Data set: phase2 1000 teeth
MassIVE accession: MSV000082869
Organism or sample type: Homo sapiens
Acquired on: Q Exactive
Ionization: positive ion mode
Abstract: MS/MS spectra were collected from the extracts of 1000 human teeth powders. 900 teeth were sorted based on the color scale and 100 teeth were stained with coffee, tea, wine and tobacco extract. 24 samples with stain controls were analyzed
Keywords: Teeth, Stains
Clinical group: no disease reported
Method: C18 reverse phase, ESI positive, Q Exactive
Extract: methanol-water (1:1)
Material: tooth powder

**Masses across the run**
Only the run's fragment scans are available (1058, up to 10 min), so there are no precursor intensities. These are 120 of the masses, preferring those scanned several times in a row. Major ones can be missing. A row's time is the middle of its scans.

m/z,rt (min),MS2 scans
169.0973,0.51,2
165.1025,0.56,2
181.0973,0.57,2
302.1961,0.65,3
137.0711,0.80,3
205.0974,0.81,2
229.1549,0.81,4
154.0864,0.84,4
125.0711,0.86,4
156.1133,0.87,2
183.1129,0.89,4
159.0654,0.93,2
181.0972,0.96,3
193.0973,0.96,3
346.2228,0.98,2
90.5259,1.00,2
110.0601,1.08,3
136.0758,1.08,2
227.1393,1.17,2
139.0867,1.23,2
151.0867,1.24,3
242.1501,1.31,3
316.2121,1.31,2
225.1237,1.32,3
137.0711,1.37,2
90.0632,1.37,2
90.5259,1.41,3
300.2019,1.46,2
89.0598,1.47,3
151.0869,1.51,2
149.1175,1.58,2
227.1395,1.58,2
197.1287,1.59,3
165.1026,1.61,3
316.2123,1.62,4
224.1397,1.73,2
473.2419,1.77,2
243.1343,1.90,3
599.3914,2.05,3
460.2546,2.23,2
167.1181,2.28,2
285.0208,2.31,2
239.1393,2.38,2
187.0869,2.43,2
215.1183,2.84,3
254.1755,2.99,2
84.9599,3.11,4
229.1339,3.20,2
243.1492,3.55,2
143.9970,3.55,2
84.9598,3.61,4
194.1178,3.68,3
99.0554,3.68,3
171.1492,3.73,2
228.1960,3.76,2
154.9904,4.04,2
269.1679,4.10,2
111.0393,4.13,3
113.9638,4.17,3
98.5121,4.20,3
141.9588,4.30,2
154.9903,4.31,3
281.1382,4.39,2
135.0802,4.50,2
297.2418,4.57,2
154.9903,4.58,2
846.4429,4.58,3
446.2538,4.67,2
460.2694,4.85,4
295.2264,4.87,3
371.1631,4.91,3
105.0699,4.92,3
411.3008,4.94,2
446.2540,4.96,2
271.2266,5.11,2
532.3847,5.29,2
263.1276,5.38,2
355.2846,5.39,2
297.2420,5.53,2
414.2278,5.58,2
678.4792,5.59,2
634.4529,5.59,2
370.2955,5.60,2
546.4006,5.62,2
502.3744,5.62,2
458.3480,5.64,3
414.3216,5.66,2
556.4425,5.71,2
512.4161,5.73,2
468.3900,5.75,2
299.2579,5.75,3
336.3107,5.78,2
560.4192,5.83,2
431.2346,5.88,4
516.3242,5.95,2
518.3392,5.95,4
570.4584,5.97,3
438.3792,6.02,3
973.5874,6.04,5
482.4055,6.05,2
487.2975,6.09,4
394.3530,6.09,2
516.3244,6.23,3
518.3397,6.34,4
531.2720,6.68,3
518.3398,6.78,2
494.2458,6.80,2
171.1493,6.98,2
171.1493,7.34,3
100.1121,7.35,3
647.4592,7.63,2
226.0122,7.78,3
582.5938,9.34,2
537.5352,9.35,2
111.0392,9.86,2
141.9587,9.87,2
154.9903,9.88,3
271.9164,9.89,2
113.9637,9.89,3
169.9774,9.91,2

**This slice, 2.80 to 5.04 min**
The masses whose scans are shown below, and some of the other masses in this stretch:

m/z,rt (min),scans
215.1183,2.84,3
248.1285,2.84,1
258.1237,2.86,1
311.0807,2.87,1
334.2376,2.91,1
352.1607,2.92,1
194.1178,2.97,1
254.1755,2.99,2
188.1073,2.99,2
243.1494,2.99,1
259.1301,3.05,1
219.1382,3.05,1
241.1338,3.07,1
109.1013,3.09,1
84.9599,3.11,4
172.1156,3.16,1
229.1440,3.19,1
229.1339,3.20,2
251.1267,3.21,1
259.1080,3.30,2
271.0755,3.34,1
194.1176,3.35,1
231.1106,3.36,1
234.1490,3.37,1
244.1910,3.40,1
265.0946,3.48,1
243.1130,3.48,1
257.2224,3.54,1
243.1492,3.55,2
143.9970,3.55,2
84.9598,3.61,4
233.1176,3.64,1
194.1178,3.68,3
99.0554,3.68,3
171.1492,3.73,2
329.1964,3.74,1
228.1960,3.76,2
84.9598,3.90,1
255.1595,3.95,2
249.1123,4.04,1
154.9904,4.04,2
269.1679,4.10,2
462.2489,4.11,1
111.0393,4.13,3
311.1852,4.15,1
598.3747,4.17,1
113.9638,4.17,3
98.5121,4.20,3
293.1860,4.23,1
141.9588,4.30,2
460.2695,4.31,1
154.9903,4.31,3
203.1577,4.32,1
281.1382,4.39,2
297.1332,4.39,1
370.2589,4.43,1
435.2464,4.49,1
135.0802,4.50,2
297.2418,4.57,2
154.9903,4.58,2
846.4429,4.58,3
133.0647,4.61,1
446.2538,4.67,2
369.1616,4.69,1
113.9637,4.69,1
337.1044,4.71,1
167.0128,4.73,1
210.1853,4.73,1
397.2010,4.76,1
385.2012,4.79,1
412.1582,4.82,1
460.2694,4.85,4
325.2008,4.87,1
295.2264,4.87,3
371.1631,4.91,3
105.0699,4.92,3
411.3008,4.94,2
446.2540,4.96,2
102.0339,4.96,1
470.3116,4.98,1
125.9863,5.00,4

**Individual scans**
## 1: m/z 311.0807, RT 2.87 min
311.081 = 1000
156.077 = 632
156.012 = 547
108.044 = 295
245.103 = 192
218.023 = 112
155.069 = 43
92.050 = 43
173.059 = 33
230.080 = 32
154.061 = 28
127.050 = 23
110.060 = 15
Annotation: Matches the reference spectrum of Sulfadimethoxine. Formula C12H14N4O4S, ion [M+H]+, structure COc1cc(NS(=O)(=O)c2ccc(N)cc2)nc(OC)n1.
Fragment ions: 92.050 = C6H6N+; 108.044 = C6H6NO+; 110.060 = C6H8NO+; 127.050 = C5H7N2O2+; 154.061 = C6H8N3O2+; 156.012 = C6H6NO2S+; 156.077 = C6H10N3O2+; 218.023 = C6H8N3O4S+ loss of C6H7N; 245.103 = C12H13N4O2+ loss of H2O2S; 311.081 = C12H15N4O4S+ (precursor)

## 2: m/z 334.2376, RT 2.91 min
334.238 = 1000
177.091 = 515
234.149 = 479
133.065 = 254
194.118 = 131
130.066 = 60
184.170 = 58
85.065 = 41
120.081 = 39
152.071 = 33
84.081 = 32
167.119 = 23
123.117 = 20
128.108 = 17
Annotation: C20H32NO3+; most likely C20H31NO3 as [M+H]+. No structure assigned. Estimated probability 0.88. Likely class: Benzene and substituted derivatives.
Fragment ions: 84.081 = C5H10N+; 85.065 = C5H9O+; 120.081 = C8H10N+; 130.066 = C9H8N+; 133.065 = C9H9O+; 152.071 = C8H10NO2+; 177.091 = C11H13O2+; 184.170 = C11H22NO+; 194.118 = C11H16NO2+; 234.149 = C14H20NO2+; 334.238 = C20H32NO3+ (precursor)

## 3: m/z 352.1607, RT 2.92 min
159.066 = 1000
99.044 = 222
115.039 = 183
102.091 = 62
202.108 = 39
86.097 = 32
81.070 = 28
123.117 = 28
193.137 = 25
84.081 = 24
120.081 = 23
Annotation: Ion formula C14H26NO9+; adduct and structure open. Estimated probability 0.99. Likely class: Carboxylic acids and derivatives.
Fragment ions: 99.044 = C5H7O2+; 115.039 = C5H7O3+; 159.066 = C7H11O4+

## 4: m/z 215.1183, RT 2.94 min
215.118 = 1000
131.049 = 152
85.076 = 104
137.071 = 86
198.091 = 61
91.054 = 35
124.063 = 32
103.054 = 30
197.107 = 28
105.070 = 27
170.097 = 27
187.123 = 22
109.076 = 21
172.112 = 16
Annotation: C13H15N2O+; most likely C13H14N2O as [M+H]+. No structure assigned. Estimated probability 0.86.
Fragment ions: 85.076 = C4H9N2+; 91.054 = C7H7+; 103.054 = C8H7+; 105.070 = C8H9+; 109.076 = C6H9N2+; 124.063 = C6H8N2O+•; 131.049 = C9H7O+ loss of C4H8N2; 137.071 = C7H9N2O+ loss of C6H6; 170.097 = C12H12N+ loss of CH3NO; 172.112 = C12H14N+ loss of HNCO; 187.123 = C12H15N2+ loss of CO; 197.107 = C13H13N2+ loss of H2O; 198.091 = C13H12NO+ loss of NH3; 215.118 = C13H15N2O+ (precursor)

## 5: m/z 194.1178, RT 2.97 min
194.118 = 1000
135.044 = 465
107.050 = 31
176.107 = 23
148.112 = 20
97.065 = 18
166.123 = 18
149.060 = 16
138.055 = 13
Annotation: Ion formula C11H16NO2+; adduct and structure open. Estimated probability 1.00.
Fragment ions: 107.050 = C7H7O+ loss of C4H9NO; 135.044 = C8H7O2+ loss of C3H9N; 148.112 = C10H14N+ loss of CH2O2; 176.107 = C11H14NO+ loss of H2O; 194.118 = C11H16NO2+ (precursor)

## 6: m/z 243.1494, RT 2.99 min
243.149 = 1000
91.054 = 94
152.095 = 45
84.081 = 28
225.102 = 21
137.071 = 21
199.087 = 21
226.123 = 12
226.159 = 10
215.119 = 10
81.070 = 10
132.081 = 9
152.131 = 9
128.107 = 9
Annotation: C15H19N2O+; most likely C15H18N2O as [M+H]+. No structure assigned. Estimated probability 0.81.
Fragment ions: 81.070 = C6H9+; 84.081 = C5H10N+; 91.054 = C7H7+; 128.107 = C7H14NO+; 132.081 = C9H10N+; 137.071 = C7H9N2O+; 152.095 = C8H12N2O+•; 199.087 = C12H11N2O+ loss of C3H8; 215.119 = C13H15N2O+ loss of C2H4; 226.123 = C15H16NO+ loss of NH3; 243.149 = C15H19N2O+ (precursor)

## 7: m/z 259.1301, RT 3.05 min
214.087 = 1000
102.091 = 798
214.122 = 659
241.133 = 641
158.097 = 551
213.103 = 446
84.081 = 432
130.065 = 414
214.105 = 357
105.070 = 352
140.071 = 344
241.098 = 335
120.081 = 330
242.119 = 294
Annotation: By mass alone: 120.081 C8H10N+, 105.070 C8H9+, 102.091 C5H12NO+, 84.081 C5H10N+. Formula: undetermined. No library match.

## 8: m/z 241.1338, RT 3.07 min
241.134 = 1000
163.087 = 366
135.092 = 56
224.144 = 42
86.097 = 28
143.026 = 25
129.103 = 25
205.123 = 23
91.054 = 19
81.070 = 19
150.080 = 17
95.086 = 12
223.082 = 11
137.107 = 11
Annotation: C15H17N2O+; most likely C15H16N2O as [M+H]+. No structure assigned. Estimated probability 0.72.
Fragment ions: 81.070 = C6H9+; 86.097 = C5H12N+; 91.054 = C7H7+; 135.092 = C8H11N2+; 163.087 = C9H11N2O+ loss of C6H6; 241.134 = C15H17N2O+ (precursor)

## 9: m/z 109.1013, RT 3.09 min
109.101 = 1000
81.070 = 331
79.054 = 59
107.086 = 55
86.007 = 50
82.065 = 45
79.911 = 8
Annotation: Ion formula C8H13+; adduct and structure open. Estimated probability 1.00.
Possible structures for C8H14O [M+H-H2O]+ (probability): bicyclo[4.2.0]octan-1-ol, OC12CCCCC1CC2 (6%); 1-prop-1-enylcyclopentan-1-ol, CC=CC1(O)CCCC1 (3%); not listed (91%)
Fragment ions: 79.054 = C6H7+ loss of C2H6; 81.070 = C6H9+ loss of C2H4; 109.101 = C8H13+ (precursor)

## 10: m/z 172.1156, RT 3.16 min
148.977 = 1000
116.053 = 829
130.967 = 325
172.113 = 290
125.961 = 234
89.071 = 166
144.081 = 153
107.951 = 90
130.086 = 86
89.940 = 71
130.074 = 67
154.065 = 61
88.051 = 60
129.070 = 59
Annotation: Ion formula C9H18NS+; adduct and structure open. A better scan would help confirm this.

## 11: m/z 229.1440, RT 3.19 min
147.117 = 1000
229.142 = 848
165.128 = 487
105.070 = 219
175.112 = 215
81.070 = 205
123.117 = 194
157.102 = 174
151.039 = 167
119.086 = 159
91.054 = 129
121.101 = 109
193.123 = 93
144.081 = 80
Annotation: Tentative: FA 12:2;O2 (C12H20O4, [M+H]+). Only the carbons, unsaturation and extra oxygens of the chain are known. Belongs to fatty acid.
Fragment ions: 81.070 = C6H9+; 91.054 = C7H7+; 105.070 = C8H9+; 119.086 = C9H11+; 121.101 = C9H13+; 123.117 = C9H15+; 147.117 = C11H15+; 157.102 = C12H13+; 165.128 = C11H17O+ loss of CH2O2 + H2O; 175.112 = C12H15O+ loss of 3 H2O; 193.123 = C12H17O2+ loss of 2 H2O; 229.142 = C12H21O4+ (precursor)

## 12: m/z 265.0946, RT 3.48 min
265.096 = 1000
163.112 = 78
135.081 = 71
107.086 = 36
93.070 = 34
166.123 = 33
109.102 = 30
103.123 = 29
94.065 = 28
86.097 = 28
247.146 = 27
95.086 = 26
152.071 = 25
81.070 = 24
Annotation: C14H14N2NaO2+; most likely C14H14N2O2 as [M+Na]+. No structure assigned. This ion alone may not settle the call. Estimated probability 0.71.
Fragment ions: 81.070 = C6H9+; 93.070 = C7H9+; 94.065 = C6H8N+; 95.086 = C7H11+; 107.086 = C8H11+; 135.081 = C9H11O+; 152.071 = C8H10NO2+; 265.096 = C14H14N2NaO2+ (precursor)

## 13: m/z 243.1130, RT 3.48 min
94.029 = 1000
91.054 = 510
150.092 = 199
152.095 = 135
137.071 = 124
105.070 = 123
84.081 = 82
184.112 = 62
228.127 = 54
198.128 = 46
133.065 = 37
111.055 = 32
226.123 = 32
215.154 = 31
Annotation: Appears at about the same time as scan 12, and the two masses fit one molecule, C14H14N2O2, as [M+Na]+ there and [M+H]+ here. That would make the ion C14H15N2O2+.
Fragment ions: 84.081 = C5H10N+; 91.054 = C7H7+; 94.029 = C5H4NO+; 105.070 = C8H9+; 137.071 = C7H9N2O+; 150.092 = C9H12NO+ loss of C5H3NO; 152.095 = C8H12N2O+•; 184.112 = C13H14N+ loss of CHNO2

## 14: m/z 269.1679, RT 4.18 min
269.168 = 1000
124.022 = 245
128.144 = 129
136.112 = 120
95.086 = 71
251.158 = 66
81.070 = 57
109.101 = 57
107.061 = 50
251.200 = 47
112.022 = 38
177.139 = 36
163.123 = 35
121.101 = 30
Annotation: Mass differences fit H2O to 251.158. Ranked ion formulas (unconfirmed): C14H25N2OS+, score 0.85. Top candidate: [M+H]+ of C14H24N2OS. Under C14H25N2OS+: fragments: 251.158 C14H23N2S+, 177.139 C11H17N2+, 163.123 C10H15N2+, 136.112 C9H14N+, 128.144 C8H18N+, 124.022 C6H6NS+, 121.101 C9H13+, 112.022 C5H6NS+, 109.101 C8H13+, 107.061 C6H7N2+, 95.086 C7H11+, 81.070 C6H9+. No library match.

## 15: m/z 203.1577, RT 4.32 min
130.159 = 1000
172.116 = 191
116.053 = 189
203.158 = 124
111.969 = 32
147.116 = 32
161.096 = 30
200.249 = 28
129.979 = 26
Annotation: Tentatively 1,1-dibutyl-3-methylthiourea, CCCCN(CCCC)C(=S)NC (C10H22N2S, [M+H]+). Estimated probability 0.55.
Possible structures for C10H22N2S [M+H]+ (probability): 1,1-dibutyl-3-methylthiourea, CCCCN(CCCC)C(=S)NC (55%); not listed (45%)
Fragment ions: 116.053 = C5H10NS+ loss of C5H13N; 130.159 = C8H20N+ loss of C2H3NS; 172.116 = C9H18NS+ loss of CH5N; 203.158 = C10H23N2S+ (precursor)

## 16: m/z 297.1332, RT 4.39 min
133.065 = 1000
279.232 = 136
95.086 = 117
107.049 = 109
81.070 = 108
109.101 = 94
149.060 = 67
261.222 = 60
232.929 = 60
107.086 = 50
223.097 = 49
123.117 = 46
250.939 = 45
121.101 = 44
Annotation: C15H21O6+; most likely C15H20O6 as [M+H]+. No structure assigned. Estimated probability 0.73.
Fragment ions: 81.070 = C6H9+; 95.086 = C7H11+; 107.049 = C7H7O+; 107.086 = C8H11+; 109.101 = C8H13+; 121.101 = C9H13+; 123.117 = C9H15+; 133.065 = C9H9O+; 149.060 = C9H9O2+; 223.097 = C12H15O4+ loss of C3H6O2

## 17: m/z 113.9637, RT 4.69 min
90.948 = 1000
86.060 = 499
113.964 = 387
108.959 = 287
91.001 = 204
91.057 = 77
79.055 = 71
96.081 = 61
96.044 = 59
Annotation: Formula: undetermined. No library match.

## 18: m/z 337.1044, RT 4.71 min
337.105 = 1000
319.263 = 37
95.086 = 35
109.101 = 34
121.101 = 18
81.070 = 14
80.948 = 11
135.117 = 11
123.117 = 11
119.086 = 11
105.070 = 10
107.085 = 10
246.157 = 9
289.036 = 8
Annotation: C18H18NaO5+; most likely C18H18O5 as [M+Na]+. No structure assigned. Estimated probability 0.78.
Fragment ions: 81.070 = C6H9+; 95.086 = C7H11+; 105.070 = C8H9+; 107.085 = C8H11+; 109.101 = C8H13+; 119.086 = C9H11+; 121.101 = C9H13+; 135.117 = C10H15+; 337.105 = C18H18NaO5+ (precursor)

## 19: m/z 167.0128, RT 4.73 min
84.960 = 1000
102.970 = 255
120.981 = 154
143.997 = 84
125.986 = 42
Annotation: Likely inorganic or metal-containing ion. Estimated probability 0.80.

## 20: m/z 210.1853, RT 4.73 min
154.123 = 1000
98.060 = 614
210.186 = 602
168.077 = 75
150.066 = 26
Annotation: C13H24NO+; most likely C13H23NO as [M+H]+. No structure assigned. Estimated probability 0.76.
Fragment ions: 98.060 = C5H8NO+; 154.123 = C9H16NO+ loss of C4H8; 210.186 = C13H24NO+ (precursor)

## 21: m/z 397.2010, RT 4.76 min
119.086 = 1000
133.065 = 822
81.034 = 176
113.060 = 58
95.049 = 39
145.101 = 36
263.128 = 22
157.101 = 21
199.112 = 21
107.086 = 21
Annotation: Ion formula C24H29O5+; adduct and structure open. A better scan would help confirm this. Estimated probability 0.92.
Possible structures for C24H30O6 [M+H-H2O]+ (probability): Dimethyldibenzylidene sorbitol, Cc1ccc(C2OC3COC(c4ccc(C)c(C)c4)OC3C(C(O)CO)O2)cc1C (17%); Cc1ccc(C)c(C2OC3COC(c4cc(C)ccc4C)OC3C(C(O)CO)O2)c1 (6%); not listed (77%)
Fragment ions: 81.034 = C5H5O+; 113.060 = C6H9O2+; 119.086 = C9H11+; 133.065 = C9H9O+

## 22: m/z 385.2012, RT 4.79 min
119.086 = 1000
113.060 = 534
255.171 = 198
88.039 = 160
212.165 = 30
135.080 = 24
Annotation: Ion formula probably C23H29O5+. Estimated probability 0.64.
Possible structures for C23H28O5 [M+H]+ (probability): Cc1ccc(C2OC(CO)C3OC(c4ccc(C)c(C)c4)OCC3O2)cc1C (13%); CCc1ccc(Cc2cc3c(cc2C)COC32OC(C)C(O)C(O)C2O)cc1 (6%); not listed (81%)
Fragment ions: 113.060 = C6H9O2+; 119.086 = C9H11+

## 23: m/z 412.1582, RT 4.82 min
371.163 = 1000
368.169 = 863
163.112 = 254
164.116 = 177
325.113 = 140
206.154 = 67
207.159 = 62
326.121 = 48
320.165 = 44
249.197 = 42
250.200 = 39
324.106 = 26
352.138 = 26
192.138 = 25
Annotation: Likely iron adduct ion: FeC16H36O6S+. Estimated probability 0.70.

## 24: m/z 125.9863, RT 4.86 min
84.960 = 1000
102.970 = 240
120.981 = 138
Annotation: Likely calcium adduct ion: CaC3H4NO2+. Estimated probability 0.65.

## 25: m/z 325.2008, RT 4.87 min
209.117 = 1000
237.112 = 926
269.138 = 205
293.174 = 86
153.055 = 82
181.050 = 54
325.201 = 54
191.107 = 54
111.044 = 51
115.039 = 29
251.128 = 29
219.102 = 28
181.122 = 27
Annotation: C18H29O5+; most likely C18H28O5 as [M+H]+. No structure assigned. Estimated probability 0.84.
Fragment ions: 111.044 = C6H7O2+; 153.055 = C8H9O3+; 181.050 = C9H9O4+; 191.107 = C12H15O2+; 209.117 = C12H17O3+; 237.112 = C13H17O4+ loss of C5H12O; 269.138 = C14H21O5+ loss of C4H8; 293.174 = C17H25O4+ loss of CH4O; 325.201 = C18H29O5+ (precursor)

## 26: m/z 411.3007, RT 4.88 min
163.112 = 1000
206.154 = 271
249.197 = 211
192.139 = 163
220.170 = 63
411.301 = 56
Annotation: [M+H]+ of C26H38N2O2; a weak lead is Cc1cc(CN2CCCN(Cc3cc(C)cc(C(C)C)c3O)C2)c(O)c(C(C)C)c1 or something close to it. Estimated probability 0.51.
Possible structures for C26H38N2O2 [M+H]+ (probability): Cc1cc(CN2CCCN(Cc3cc(C)cc(C(C)C)c3O)C2)c(O)c(C(C)C)c1 (34%); CC(C)(C)c1ccc(O)c(CN2CCCN(Cc3cc(C(C)(C)C)ccc3O)C2)c1 (17%); Cc1c(C)c(CN2CCCN(Cc3c(C)c(C)c(O)c(C)c3C)C2)c(C)c(C)c1O (7%); Cc1cc(CN2CCCN(Cc3cc(C)c(O)c(C(C)C)c3)C2)cc(C(C)C)c1O (5%); not listed (37%)
Fragment ions: 163.112 = C11H15O+; 192.139 = C12H18NO+; 206.154 = C13H20NO+; 220.170 = C14H22NO+; 249.197 = C15H25N2O+; 411.301 = C26H39N2O2+ (precursor)

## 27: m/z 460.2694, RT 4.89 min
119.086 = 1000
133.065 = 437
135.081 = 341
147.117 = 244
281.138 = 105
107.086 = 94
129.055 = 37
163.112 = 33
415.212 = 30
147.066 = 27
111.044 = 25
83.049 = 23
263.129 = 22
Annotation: C26H38NO6+; most likely C26H34O6 as [M+NH4]+. No structure assigned. A better scan would help confirm this. Estimated probability 0.76.
Fragment ions: 107.086 = C8H11+; 119.086 = C9H11+; 133.065 = C9H9O+; 135.081 = C9H11O+; 147.117 = C11H15+; 281.138 = C15H21O5+

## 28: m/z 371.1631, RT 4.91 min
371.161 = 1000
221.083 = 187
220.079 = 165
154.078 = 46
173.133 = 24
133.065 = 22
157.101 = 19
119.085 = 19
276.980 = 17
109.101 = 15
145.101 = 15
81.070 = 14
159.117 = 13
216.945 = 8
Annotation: Likely siloxane background ion. Estimated probability 0.95.

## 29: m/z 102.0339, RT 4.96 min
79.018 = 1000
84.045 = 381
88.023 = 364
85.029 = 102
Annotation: Formula: undetermined. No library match.

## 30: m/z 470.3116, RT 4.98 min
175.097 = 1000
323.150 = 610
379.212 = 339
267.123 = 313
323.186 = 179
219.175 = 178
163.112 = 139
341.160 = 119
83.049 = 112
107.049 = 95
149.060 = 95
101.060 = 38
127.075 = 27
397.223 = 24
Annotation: C25H44NO7+; most likely C25H40O7 as [M+NH4]+. No structure assigned. Estimated probability 0.84.
Possible structures for C25H40O7 [M+NH4]+ (probability): CCC(=O)OCC(CO)(CO)COC(=O)CCc1cc(C(C)(C)C)c(O)c(C(C)(C)C)c1 (in silico) (20%); not listed (80%)
Fragment ions: 83.049 = C5H7O+; 107.049 = C7H7O+; 149.060 = C9H9O2+; 163.112 = C11H15O+; 175.097 = C8H15O4+; 219.175 = C15H23O+; 267.123 = C14H19O5+; 323.186 = C18H27O5+; 341.160 = C17H25O7+

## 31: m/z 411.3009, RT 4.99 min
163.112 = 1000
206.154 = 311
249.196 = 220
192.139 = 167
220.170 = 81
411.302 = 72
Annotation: [M+H]+ of C26H38N2O2; a weak lead is Cc1cc(CN2CCCN(Cc3cc(C)cc(C(C)C)c3O)C2)c(O)c(C(C)C)c1 or something close to it. Estimated probability 0.51.
Possible structures for C26H38N2O2 [M+H]+ (probability): Cc1cc(CN2CCCN(Cc3cc(C)cc(C(C)C)c3O)C2)c(O)c(C(C)C)c1 (34%); CC(C)(C)c1ccc(O)c(CN2CCCN(Cc3cc(C(C)(C)C)ccc3O)C2)c1 (17%); Cc1c(C)c(CN2CCCN(Cc3c(C)c(C)c(O)c(C)c3C)C2)c(C)c(C)c1O (7%); Cc1cc(CN2CCCN(Cc3cc(C)c(O)c(C(C)C)c3)C2)cc(C(C)C)c1O (5%); not listed (37%)
Fragment ions: 163.112 = C11H15O+; 192.139 = C12H18NO+; 206.154 = C13H20NO+; 220.170 = C14H22NO+; 249.196 = C15H25N2O+; 411.302 = C26H39N2O2+ (precursor)

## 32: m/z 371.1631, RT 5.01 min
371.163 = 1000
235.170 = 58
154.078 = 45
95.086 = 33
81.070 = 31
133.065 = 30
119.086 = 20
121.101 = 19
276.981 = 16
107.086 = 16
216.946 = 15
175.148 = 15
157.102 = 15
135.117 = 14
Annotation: Likely siloxane background ion. A better scan would help confirm this. Estimated probability 0.93.

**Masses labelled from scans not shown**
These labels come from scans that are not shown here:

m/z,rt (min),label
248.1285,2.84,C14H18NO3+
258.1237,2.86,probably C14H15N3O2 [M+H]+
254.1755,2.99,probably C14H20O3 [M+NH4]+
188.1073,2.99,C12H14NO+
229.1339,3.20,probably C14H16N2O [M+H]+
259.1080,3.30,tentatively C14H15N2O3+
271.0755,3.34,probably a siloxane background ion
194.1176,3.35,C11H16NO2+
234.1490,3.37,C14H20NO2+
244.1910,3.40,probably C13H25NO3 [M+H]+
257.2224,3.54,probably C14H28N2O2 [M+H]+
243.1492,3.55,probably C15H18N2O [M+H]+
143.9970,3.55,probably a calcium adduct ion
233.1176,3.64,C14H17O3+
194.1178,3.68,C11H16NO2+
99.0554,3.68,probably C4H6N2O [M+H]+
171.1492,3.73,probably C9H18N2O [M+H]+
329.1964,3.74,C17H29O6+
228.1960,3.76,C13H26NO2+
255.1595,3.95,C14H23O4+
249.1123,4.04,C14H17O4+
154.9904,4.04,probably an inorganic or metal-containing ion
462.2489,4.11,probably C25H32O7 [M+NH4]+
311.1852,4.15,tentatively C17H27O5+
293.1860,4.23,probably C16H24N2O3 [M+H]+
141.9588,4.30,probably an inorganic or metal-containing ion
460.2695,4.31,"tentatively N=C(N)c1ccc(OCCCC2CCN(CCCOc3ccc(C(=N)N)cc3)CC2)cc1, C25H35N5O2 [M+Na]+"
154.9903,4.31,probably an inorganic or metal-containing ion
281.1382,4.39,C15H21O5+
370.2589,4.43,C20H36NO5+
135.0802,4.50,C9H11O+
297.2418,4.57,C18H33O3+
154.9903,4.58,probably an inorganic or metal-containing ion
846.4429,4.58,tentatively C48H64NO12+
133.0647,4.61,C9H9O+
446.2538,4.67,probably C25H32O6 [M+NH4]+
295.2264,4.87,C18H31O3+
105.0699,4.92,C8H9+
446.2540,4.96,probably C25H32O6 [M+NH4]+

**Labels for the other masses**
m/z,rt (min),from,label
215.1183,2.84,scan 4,probably C13H14N2O [M+H]+
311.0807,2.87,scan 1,"putatively Sulfadimethoxine, C12H14N4O4S [M+H]+, often an added standard"
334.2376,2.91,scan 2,probably C20H31NO3 [M+H]+
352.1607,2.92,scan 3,C14H26NO9+
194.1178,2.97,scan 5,C11H16NO2+
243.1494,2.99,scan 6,probably C15H18N2O [M+H]+
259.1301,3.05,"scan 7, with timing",probably [M+Na]+ of the molecule that gives 254.1755 (C14H20O3)
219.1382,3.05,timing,probably [M+H-H2O]+ of the molecule that gives 254.1755 (C14H20O3)
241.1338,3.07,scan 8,probably C15H16N2O [M+H]+
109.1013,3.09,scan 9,C8H13+
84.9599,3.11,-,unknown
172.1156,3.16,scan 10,probably C9H18NS+
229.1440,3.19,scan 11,"tentatively FA 12:2;O2 or an isomer, C12H20O4 [M+H]+"
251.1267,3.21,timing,probably [M+Na]+ of the molecule that gives 229.1440 (tentatively FA 12:2;O2 or an isomer)
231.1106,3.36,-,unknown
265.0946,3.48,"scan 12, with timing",probably [M+Na]+ of the molecule that gives 243.1130 (C14H14N2O2)
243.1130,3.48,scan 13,probably C14H14N2O2 [M+H]+
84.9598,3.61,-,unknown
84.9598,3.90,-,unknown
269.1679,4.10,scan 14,unknown
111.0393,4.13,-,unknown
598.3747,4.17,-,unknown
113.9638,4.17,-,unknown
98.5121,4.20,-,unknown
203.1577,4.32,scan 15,"tentatively 1,1-dibutyl-3-methylthiourea, C10H22N2S [M+H]+"
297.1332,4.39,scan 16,probably C15H20O6 [M+H]+
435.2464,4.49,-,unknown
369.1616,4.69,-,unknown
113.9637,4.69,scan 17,unknown
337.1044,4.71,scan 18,probably C18H18O5 [M+Na]+
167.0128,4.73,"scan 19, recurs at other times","probably an inorganic or metal-containing ion (perhaps background, or a peak's tail)"
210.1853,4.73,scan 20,probably C13H23NO [M+H]+
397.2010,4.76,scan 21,probably C24H29O5+
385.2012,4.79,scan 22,tentatively C23H29O5+
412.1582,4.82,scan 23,probably an iron adduct ion
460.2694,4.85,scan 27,probably C26H34O6 [M+NH4]+
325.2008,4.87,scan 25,probably C18H28O5 [M+H]+
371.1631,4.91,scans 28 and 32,probably a siloxane background ion
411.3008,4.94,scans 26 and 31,"tentatively Cc1cc(CN2CCCN(Cc3cc(C)cc(C(C)C)c3O)C2)c(O)c(C(C)C)c1 or an isomer, C26H38N2O2 [M+H]+"
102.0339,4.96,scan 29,unknown
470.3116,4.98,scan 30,probably C25H40O7 [M+NH4]+
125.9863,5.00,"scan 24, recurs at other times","probably a calcium adduct ion (perhaps background, or a peak's tail)"

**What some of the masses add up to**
- At 2.99 min, 3 masses probably come from one molecule, C14H20O3: 254.1755 [M+NH4]+, 259.1301 [M+Na]+ and 219.1382 [M+H-H2O]+.
- At 3.19 min, 2 masses probably come from one molecule, tentatively FA 12:2;O2 or an isomer (C12H20O4): 229.1440 [M+H]+ and 251.1267 [M+Na]+.
- At 3.48 min, 2 masses probably come from one molecule, C14H14N2O2: 243.1130 [M+H]+ and 265.0946 [M+Na]+.